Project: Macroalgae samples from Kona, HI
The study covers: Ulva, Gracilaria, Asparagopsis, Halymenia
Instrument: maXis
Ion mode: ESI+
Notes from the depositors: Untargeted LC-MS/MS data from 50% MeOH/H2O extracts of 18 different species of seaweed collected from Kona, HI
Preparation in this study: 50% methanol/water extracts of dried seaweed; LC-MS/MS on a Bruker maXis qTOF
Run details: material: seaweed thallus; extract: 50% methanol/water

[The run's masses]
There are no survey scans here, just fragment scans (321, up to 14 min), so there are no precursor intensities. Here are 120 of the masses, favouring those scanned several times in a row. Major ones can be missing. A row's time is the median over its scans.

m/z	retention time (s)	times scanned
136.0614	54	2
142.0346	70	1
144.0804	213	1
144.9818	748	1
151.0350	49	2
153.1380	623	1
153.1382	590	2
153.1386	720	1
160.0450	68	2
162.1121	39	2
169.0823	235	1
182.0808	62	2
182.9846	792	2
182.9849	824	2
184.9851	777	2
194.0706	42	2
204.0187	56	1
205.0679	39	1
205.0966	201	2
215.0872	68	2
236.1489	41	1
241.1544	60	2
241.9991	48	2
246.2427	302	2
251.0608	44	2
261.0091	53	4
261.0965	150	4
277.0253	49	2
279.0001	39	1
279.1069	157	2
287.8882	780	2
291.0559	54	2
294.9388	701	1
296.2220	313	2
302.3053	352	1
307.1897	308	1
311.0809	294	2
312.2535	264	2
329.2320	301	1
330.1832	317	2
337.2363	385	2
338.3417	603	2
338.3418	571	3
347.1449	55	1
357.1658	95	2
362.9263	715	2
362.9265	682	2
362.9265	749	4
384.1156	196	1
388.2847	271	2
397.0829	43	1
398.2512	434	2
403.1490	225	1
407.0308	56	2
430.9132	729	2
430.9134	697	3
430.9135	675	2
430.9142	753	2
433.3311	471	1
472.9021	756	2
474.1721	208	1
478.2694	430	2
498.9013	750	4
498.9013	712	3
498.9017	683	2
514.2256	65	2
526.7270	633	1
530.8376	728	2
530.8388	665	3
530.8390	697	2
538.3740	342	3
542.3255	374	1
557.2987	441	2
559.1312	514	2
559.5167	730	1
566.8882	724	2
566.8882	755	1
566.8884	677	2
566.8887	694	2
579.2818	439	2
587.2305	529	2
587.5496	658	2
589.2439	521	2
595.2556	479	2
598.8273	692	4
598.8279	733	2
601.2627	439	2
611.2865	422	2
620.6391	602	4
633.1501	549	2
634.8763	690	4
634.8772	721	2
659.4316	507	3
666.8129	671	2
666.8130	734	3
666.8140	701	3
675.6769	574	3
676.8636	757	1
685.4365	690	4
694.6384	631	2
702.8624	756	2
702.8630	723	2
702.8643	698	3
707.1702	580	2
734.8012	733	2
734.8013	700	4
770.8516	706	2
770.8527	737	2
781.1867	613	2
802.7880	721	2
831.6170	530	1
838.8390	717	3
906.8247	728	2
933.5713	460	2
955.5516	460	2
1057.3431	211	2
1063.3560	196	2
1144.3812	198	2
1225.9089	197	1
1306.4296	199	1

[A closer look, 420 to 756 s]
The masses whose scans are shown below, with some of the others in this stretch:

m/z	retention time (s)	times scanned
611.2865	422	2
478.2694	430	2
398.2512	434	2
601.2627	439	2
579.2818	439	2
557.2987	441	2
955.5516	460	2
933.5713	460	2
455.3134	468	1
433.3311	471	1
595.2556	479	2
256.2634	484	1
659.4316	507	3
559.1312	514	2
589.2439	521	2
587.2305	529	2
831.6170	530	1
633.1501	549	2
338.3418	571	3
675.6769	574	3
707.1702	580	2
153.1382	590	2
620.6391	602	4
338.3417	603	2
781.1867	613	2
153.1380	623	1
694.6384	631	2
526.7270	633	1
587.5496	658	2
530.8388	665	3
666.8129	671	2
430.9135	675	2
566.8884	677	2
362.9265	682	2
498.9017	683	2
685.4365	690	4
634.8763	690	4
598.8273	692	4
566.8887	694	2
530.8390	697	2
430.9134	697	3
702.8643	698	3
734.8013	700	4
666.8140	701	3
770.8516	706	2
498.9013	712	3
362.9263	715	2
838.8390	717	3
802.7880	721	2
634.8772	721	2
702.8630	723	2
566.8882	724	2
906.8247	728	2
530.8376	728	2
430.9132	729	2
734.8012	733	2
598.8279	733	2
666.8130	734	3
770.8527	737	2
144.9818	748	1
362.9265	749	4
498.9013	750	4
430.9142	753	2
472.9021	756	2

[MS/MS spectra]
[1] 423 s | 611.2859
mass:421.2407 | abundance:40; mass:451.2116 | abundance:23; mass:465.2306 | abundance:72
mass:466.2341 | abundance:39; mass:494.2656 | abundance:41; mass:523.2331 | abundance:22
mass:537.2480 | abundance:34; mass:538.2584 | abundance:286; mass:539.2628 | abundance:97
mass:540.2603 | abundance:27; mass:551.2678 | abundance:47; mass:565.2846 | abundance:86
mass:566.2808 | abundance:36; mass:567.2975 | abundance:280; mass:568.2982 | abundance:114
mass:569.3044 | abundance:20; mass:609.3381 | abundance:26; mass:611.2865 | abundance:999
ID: C35H39N4O6+; most likely C35H38N4O6 as [M+H]+. No structure assigned. Class: Tetrapyrroles and derivatives.
Peak formulas, by exact mass:
- 523.2331: C31H31N4O4+
- 537.2480: C32H33N4O4+
- 538.2584: C34H36NO5+
- 551.2678: C33H35N4O4+
- 565.2846: C34H37N4O4+
- 567.2975: C34H39N4O4+
- 611.2865: C35H39N4O6+ (precursor)

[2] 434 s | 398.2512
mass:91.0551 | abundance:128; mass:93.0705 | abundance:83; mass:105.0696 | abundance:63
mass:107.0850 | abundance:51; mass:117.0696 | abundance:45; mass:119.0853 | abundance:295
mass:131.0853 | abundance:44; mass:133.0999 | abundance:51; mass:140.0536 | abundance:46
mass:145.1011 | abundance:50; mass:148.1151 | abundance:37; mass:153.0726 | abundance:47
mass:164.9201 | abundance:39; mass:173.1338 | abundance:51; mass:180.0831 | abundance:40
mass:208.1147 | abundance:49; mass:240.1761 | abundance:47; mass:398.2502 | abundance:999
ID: Small ions: 145.1011 C11H13+, 131.0853 C10H11+, 119.0853 C9H11+, 117.0696 C9H9+, 105.0696 C8H9+, 93.0705 C7H9+, 91.0551 C7H7+. Tentative formulas, best first: C25H36NOS+, score 0.14. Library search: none.

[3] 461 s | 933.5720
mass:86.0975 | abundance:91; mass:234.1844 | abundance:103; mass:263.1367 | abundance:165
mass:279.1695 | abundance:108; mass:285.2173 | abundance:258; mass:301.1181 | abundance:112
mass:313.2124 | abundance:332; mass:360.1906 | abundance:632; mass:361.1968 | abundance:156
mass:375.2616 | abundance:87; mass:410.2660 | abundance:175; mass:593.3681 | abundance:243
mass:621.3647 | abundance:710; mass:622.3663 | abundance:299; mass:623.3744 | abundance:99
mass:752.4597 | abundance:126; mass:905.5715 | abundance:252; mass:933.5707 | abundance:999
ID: Precursor loses CO to 905.5715. Small ions: 86.0975 C5H12N+. No formula scored well. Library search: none.

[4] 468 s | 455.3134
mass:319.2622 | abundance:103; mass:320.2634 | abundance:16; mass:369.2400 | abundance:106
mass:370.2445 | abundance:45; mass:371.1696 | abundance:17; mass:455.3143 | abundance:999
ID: Tentatively Cc1cc(O)cc2c1OC(C)(CCCC(C)CCCC(C)CCCC(C)C(=O)O)CC2 or a related isomer (C27H44O4, [M+Na]+). Class: Prenol lipids. Another ion of the same compound would help confirm this.

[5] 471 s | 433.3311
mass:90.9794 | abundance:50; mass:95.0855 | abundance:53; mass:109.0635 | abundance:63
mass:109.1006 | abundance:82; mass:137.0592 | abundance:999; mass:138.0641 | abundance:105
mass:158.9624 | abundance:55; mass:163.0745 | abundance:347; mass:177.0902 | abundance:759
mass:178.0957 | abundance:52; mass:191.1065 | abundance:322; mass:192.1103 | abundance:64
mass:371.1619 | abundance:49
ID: Appears at about the same time as scan 4, and together they fit one molecule, C27H44O4, as [M+Na]+ there and [M+H]+ here. Tentatively Cc1cc(O)cc2c1OC(C)(CCCC(C)CCCC(C)CCCC(C)C(=O)O)CC2 or a related isomer (C27H44O4, [M+H]+). Class: Prenol lipids.
Peak formulas, by exact mass:
- 95.0855: C7H11+
- 109.0635: C7H9O+
- 109.1006: C8H13+
- 137.0592: C8H9O2+
- 163.0745: C10H11O2+
- 177.0902: C11H13O2+
- 191.1065: C12H15O2+

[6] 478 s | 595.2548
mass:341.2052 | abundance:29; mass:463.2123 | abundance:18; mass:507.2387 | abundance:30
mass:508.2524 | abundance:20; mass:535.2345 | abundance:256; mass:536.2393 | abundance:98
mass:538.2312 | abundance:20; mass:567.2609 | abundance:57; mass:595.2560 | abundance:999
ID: Precursor loses CO to 567.2609, C2H4O2 to 535.2345. No formula scored well. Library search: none.

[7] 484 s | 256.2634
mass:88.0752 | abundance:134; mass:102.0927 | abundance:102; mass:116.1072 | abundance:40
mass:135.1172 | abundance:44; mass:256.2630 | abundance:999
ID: C16H34NO+; most likely C16H33NO as [M+H]+. No structure assigned.
Chance of each structure for C16H33NO [M+H]+:
- Palmitamide, CCCCCCCCCCCCCCCC(N)=O 0.32
- other 0.68
Peak formulas, by exact mass:
- 88.0752: C4H10NO+
- 116.1072: C6H14NO+
- 135.1172: C10H15+
- 256.2630: C16H34NO+ (precursor)

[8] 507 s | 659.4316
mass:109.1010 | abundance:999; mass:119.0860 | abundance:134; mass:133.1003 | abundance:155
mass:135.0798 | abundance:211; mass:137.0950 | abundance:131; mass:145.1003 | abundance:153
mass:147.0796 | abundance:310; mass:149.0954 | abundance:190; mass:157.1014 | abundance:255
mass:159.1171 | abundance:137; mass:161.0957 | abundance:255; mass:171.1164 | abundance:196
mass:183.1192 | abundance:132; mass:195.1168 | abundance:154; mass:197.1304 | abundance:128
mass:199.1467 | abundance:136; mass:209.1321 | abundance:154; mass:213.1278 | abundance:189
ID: Fucoxanthin, C42H58O6, [M+H]+, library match (level 2). SMILES C(=C=C1C(C)(C)CC(OC(C)=O)CC1(C)O)C(C)=CC=CC(C)=CC=CC=C(C)C=CC=C(C)C(=O)CC12OC1(C)CC(O)CC2(C)C Stereochemistry is not determined. (Prenol lipids).
Peak formulas, by exact mass:
- 109.1010: C8H13+
- 119.0860: C9H11+
- 133.1003: C10H13+
- 135.0798: C9H11O+
- 137.0950: C9H13O+
- 145.1003: C11H13+
- 147.0796: C10H11O+
- 149.0954: C10H13O+
- 157.1014: C12H13+
- 159.1171: C12H15+
- 161.0957: C11H13O+
- 171.1164: C13H15+
- 195.1168: C15H15+
- 199.1467: C15H19+
- 209.1321: C16H17+
- 213.1278: C15H17O+

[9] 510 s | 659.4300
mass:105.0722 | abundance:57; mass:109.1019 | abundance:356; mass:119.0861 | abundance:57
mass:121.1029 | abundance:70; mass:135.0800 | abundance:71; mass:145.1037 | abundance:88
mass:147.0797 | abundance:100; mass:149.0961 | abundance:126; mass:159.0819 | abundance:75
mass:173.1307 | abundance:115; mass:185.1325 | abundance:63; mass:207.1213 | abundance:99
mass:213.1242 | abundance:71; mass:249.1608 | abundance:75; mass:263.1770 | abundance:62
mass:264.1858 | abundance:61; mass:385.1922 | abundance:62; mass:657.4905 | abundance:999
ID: Ion formula C42H59O6+; adduct and structure open. Some main peaks are unassigned, so the spectrum may be mixed.

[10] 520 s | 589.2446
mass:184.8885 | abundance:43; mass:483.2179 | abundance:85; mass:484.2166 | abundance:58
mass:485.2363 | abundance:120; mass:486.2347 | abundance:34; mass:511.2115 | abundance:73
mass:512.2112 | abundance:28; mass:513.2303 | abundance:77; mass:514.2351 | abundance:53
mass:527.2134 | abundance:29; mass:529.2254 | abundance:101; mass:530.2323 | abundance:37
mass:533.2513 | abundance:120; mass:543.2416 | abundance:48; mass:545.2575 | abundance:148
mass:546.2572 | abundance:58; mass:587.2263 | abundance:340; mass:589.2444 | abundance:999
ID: Best ion formula, uncertain: C35H33N4O5+.
Chance of each structure for C35H32N4O5 [M+H]+:
- C=Cc1c(C)c2cc3nc(c4c5[nH]c(cc6nc(cc1[nH]2)C(C)=C6CC)c(C)c5C(=O)C4C(=O)OC)C(C=CC(=O)O)=C3C 0.47
- other 0.53
Peak formulas, by exact mass:
- 485.2363: C32H29N4O+
- 511.2115: C33H27N4O2+
- 513.2303: C33H29N4O2+
- 529.2254: C33H29N4O3+
- 533.2513: C33H33N4O3+
- 543.2416: C34H31N4O3+
- 545.2575: C34H33N4O3+
- 589.2444: C35H33N4O5+ (precursor)

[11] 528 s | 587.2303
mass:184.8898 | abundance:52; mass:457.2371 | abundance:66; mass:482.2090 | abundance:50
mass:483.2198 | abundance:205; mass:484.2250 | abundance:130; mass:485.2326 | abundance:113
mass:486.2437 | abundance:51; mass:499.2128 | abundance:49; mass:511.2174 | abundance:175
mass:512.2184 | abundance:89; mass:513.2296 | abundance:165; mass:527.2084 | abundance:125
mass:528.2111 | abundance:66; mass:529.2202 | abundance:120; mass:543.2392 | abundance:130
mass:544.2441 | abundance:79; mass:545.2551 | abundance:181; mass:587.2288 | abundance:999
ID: Precursor loses CO2 to 543.2392, C2H4O2 to 527.2084, C2H2O3 to 513.2296. No formula scored well. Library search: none.

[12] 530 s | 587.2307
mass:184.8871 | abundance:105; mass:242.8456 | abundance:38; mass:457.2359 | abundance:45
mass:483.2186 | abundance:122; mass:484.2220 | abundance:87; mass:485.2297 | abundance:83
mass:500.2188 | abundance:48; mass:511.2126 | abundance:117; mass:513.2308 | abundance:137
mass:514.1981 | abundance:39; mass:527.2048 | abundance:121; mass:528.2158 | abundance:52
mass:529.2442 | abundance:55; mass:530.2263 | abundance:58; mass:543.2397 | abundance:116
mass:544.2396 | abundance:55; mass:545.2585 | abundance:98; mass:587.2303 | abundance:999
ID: Precursor loses CO2 to 543.2397, C2H2O3 to 513.2308. No formula scored well. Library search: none.

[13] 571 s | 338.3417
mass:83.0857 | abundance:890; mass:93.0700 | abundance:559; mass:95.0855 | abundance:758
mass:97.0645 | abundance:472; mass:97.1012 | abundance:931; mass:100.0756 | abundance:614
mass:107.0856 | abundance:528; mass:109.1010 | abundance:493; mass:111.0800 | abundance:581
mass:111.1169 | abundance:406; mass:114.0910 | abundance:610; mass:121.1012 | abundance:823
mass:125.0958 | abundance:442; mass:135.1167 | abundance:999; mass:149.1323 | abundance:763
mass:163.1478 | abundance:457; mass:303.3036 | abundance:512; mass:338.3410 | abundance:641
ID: Ion formula C22H44NO+; adduct and structure open. Class: Fatty Acyls.
Peak formulas, by exact mass:
- 83.0857: C6H11+
- 93.0700: C7H9+
- 95.0855: C7H11+
- 97.0645: C6H9O+
- 97.1012: C7H13+
- 100.0756: C5H10NO+
- 107.0856: C8H11+
- 109.1010: C8H13+
- 111.0800: C7H11O+
- 111.1169: C8H15+
- 114.0910: C6H12NO+
- 121.1012: C9H13+
- 125.0958: C8H13O+
- 135.1167: C10H15+
- 149.1323: C11H17+
- 163.1478: C12H19+
- 303.3036: C22H39+
- 338.3410: C22H44NO+ (precursor)

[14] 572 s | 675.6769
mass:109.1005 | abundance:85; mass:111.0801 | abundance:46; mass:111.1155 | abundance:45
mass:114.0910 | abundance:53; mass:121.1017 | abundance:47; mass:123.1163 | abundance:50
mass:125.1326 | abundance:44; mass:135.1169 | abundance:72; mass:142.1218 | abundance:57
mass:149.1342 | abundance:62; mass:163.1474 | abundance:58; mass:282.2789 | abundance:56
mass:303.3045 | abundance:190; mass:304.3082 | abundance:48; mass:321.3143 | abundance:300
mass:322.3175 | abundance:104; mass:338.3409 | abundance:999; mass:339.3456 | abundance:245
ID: Ion formula C44H87N2O2+; adduct and structure open. Class: Fatty Acyls.
Peak formulas, by exact mass:
- 109.1005: C8H13+
- 111.0801: C7H11O+
- 111.1155: C8H15+
- 114.0910: C6H12NO+
- 121.1017: C9H13+
- 123.1163: C9H15+
- 125.1326: C9H17+
- 135.1169: C10H15+
- 142.1218: C8H16NO+
- 163.1474: C12H19+
- 282.2789: C18H36NO+
- 303.3045: C22H39+
- 321.3143: C22H41O+
- 338.3409: C22H44NO+

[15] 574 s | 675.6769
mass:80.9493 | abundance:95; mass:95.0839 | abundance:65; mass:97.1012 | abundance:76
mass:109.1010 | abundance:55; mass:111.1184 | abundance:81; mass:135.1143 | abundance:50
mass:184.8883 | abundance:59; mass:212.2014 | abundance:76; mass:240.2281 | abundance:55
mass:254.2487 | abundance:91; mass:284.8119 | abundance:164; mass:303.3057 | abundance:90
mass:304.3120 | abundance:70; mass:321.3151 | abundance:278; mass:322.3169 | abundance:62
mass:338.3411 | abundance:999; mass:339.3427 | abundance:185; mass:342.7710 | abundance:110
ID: Tentatively the lipid FA 22:1 amide (C22H43NO, [2M+H]+). Another ion of the same compound would help confirm this.
Peak formulas, by exact mass:
- 97.1012: C7H13+
- 109.1010: C8H13+
- 212.2014: C13H26NO+
- 254.2487: C16H32NO+
- 303.3057: C22H39+
- 321.3151: C22H41O+
- 338.3411: C22H44NO+

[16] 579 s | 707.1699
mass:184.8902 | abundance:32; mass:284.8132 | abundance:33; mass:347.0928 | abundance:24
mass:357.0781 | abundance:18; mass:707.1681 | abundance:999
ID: Likely siloxane background ion. A better scan would help confirm this.

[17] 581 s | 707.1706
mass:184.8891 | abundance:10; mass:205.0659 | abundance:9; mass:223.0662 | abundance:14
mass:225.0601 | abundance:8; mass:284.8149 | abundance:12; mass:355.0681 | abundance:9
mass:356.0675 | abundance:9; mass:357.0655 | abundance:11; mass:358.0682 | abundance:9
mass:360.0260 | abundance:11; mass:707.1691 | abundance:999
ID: Likely siloxane background ion. A better scan would help confirm this.

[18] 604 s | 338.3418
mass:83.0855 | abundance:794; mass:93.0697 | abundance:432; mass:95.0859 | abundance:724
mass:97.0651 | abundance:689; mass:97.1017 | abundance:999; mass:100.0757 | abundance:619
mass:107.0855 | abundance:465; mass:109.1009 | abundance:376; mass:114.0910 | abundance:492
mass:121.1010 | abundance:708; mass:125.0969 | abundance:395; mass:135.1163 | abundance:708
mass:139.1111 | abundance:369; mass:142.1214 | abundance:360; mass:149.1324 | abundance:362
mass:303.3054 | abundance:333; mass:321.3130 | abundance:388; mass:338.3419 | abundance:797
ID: C22H44NO+; most likely C22H43NO as [M+H]+. No structure assigned. Class: Fatty Acyls.
Peak formulas, by exact mass:
- 83.0855: C6H11+
- 93.0697: C7H9+
- 95.0859: C7H11+
- 97.0651: C6H9O+
- 97.1017: C7H13+
- 100.0757: C5H10NO+
- 107.0855: C8H11+
- 109.1009: C8H13+
- 114.0910: C6H12NO+
- 121.1010: C9H13+
- 125.0969: C8H13O+
- 135.1163: C10H15+
- 139.1111: C9H15O+
- 142.1214: C8H16NO+
- 149.1324: C11H17+
- 303.3054: C22H39+
- 321.3130: C22H41O+
- 338.3419: C22H44NO+ (precursor)

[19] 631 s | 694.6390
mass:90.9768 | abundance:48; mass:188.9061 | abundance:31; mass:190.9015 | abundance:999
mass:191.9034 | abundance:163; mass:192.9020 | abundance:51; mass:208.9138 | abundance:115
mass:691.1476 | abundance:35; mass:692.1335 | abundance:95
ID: Likely inorganic or metal-containing ion.

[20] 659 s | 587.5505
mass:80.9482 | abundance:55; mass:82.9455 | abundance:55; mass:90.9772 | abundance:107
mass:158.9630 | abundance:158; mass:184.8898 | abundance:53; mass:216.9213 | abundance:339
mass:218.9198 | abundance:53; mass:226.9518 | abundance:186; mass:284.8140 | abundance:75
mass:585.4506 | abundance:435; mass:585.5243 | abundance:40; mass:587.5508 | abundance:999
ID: Likely inorganic or metal-containing ion.

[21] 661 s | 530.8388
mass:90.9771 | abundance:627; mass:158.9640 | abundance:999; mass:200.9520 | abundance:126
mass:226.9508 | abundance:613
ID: Reads as salt cluster ion (C5H9O12Cl2Na7K+).

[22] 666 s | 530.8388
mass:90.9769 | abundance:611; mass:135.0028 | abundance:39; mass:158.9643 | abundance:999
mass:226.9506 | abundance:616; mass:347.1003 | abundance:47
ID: Reads as salt cluster ion (C5H9O12Cl2Na7K+).

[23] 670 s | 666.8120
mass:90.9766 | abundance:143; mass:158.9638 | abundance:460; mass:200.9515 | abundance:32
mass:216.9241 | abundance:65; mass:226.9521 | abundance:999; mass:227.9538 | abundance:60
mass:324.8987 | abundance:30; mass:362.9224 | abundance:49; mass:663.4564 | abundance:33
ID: Likely inorganic or metal-containing ion.

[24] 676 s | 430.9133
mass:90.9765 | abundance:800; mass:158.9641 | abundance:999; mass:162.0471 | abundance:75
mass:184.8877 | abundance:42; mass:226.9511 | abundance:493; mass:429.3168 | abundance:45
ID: Likely salt cluster ion.

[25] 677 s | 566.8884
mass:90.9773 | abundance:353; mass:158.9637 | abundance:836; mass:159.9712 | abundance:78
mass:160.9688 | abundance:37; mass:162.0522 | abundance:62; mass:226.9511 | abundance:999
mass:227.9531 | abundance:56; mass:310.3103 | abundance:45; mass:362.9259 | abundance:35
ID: Likely salt cluster ion.

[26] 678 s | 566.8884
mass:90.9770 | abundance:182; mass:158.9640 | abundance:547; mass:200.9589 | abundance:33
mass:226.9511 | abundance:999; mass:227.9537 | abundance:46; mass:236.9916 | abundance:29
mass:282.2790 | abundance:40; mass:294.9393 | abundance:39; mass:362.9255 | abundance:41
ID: Likely salt cluster ion.

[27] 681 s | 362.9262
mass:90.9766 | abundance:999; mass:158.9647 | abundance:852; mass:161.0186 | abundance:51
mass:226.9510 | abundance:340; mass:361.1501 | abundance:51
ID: Likely salt cluster ion.

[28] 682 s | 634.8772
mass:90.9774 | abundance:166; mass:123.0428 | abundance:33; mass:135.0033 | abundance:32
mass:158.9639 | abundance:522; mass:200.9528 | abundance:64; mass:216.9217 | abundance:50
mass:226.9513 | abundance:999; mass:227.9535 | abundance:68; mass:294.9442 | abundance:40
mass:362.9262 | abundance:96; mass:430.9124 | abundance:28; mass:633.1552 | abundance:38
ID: Likely salt cluster ion.

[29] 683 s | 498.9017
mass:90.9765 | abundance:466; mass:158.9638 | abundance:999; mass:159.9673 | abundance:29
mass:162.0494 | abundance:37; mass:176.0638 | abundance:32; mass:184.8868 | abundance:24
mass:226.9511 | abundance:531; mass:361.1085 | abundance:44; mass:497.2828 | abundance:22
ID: Likely salt cluster ion.

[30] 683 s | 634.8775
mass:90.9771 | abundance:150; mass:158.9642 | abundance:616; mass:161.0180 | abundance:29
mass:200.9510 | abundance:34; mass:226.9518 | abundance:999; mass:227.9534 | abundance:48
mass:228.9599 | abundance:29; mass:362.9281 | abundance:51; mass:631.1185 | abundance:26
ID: Likely salt cluster ion.

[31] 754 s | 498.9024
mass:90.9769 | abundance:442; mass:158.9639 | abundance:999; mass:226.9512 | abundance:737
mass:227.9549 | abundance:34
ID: Likely salt cluster ion.

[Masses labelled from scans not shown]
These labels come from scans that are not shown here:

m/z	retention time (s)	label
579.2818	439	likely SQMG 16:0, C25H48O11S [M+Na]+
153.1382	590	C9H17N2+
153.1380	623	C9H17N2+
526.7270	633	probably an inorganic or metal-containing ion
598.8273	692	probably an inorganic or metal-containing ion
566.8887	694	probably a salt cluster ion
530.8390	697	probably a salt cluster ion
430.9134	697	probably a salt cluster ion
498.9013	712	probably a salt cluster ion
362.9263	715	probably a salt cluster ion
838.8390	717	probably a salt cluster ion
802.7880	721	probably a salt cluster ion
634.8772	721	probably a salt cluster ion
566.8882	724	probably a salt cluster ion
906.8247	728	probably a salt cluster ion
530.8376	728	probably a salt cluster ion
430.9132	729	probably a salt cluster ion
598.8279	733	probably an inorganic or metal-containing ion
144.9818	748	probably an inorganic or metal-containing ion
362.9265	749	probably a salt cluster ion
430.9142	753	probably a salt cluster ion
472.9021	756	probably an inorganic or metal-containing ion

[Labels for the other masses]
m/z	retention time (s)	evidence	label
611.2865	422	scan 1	probably C35H38N4O6 [M+H]+
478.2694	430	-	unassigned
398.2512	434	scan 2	unassigned
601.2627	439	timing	probably [M+2Na-H]+ of the molecule that gives 579.2818 (likely SQMG 16:0)
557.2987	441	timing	probably [M+H]+ of the molecule that gives 579.2818 (likely SQMG 16:0)
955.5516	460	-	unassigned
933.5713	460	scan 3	unassigned
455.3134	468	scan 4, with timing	probably [M+Na]+ of the molecule that gives 433.3311 (C27H44O4)
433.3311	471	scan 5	tentatively Cc1cc(O)cc2c1OC(C)(CCCC(C)CCCC(C)CCCC(C)C(=O)O)CC2 or an isomer, C27H44O4 [M+H]+
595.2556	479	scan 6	unassigned
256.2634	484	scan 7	probably C16H33NO [M+H]+
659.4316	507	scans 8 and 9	putatively Fucoxanthin, C42H58O6 [M+H]+
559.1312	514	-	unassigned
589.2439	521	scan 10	tentatively C35H33N4O5+
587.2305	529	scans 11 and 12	unassigned
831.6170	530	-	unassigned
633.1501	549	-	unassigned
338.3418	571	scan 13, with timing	probably [M+H]+ of the molecule that gives 675.6769 (tentatively FA 22:1 amide), usually a lab contaminant
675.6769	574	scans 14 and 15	tentatively FA 22:1 amide, C22H43NO [2M+H]+, usually a lab contaminant
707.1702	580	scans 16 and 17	probably a siloxane background ion
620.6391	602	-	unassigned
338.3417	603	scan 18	probably C22H43NO [M+H]+
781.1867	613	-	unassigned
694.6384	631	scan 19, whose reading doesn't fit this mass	unassigned
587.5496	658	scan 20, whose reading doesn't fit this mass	unassigned
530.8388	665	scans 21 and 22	probably a salt cluster ion
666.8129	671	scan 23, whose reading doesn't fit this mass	unassigned
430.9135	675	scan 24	probably a salt cluster ion
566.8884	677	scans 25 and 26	probably a salt cluster ion
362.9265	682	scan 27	probably a salt cluster ion
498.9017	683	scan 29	probably a salt cluster ion
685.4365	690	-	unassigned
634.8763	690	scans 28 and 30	probably a salt cluster ion
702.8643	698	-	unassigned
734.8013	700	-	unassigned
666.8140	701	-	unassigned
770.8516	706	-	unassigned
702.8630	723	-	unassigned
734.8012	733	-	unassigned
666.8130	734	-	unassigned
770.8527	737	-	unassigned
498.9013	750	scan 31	probably a salt cluster ion

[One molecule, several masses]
- At 439 s, 3 masses probably come from one molecule, likely SQMG 16:0 (C25H48O11S): 579.2818 [M+Na]+, 557.2987 [M+H]+ and 601.2627 [M+2Na-H]+.
- At 471 s, 2 masses probably come from one molecule, tentatively Cc1cc(O)cc2c1OC(C)(CCCC(C)CCCC(C)CCCC(C)C(=O)O)CC2 or an isomer (C27H44O4): 433.3311 [M+H]+ and 455.3134 [M+Na]+.
- At 574 s, 2 masses probably come from one molecule, tentatively FA 22:1 amide (C22H43NO), usually a lab contaminant: 675.6769 [2M+H]+ and 338.3418 [M+H]+.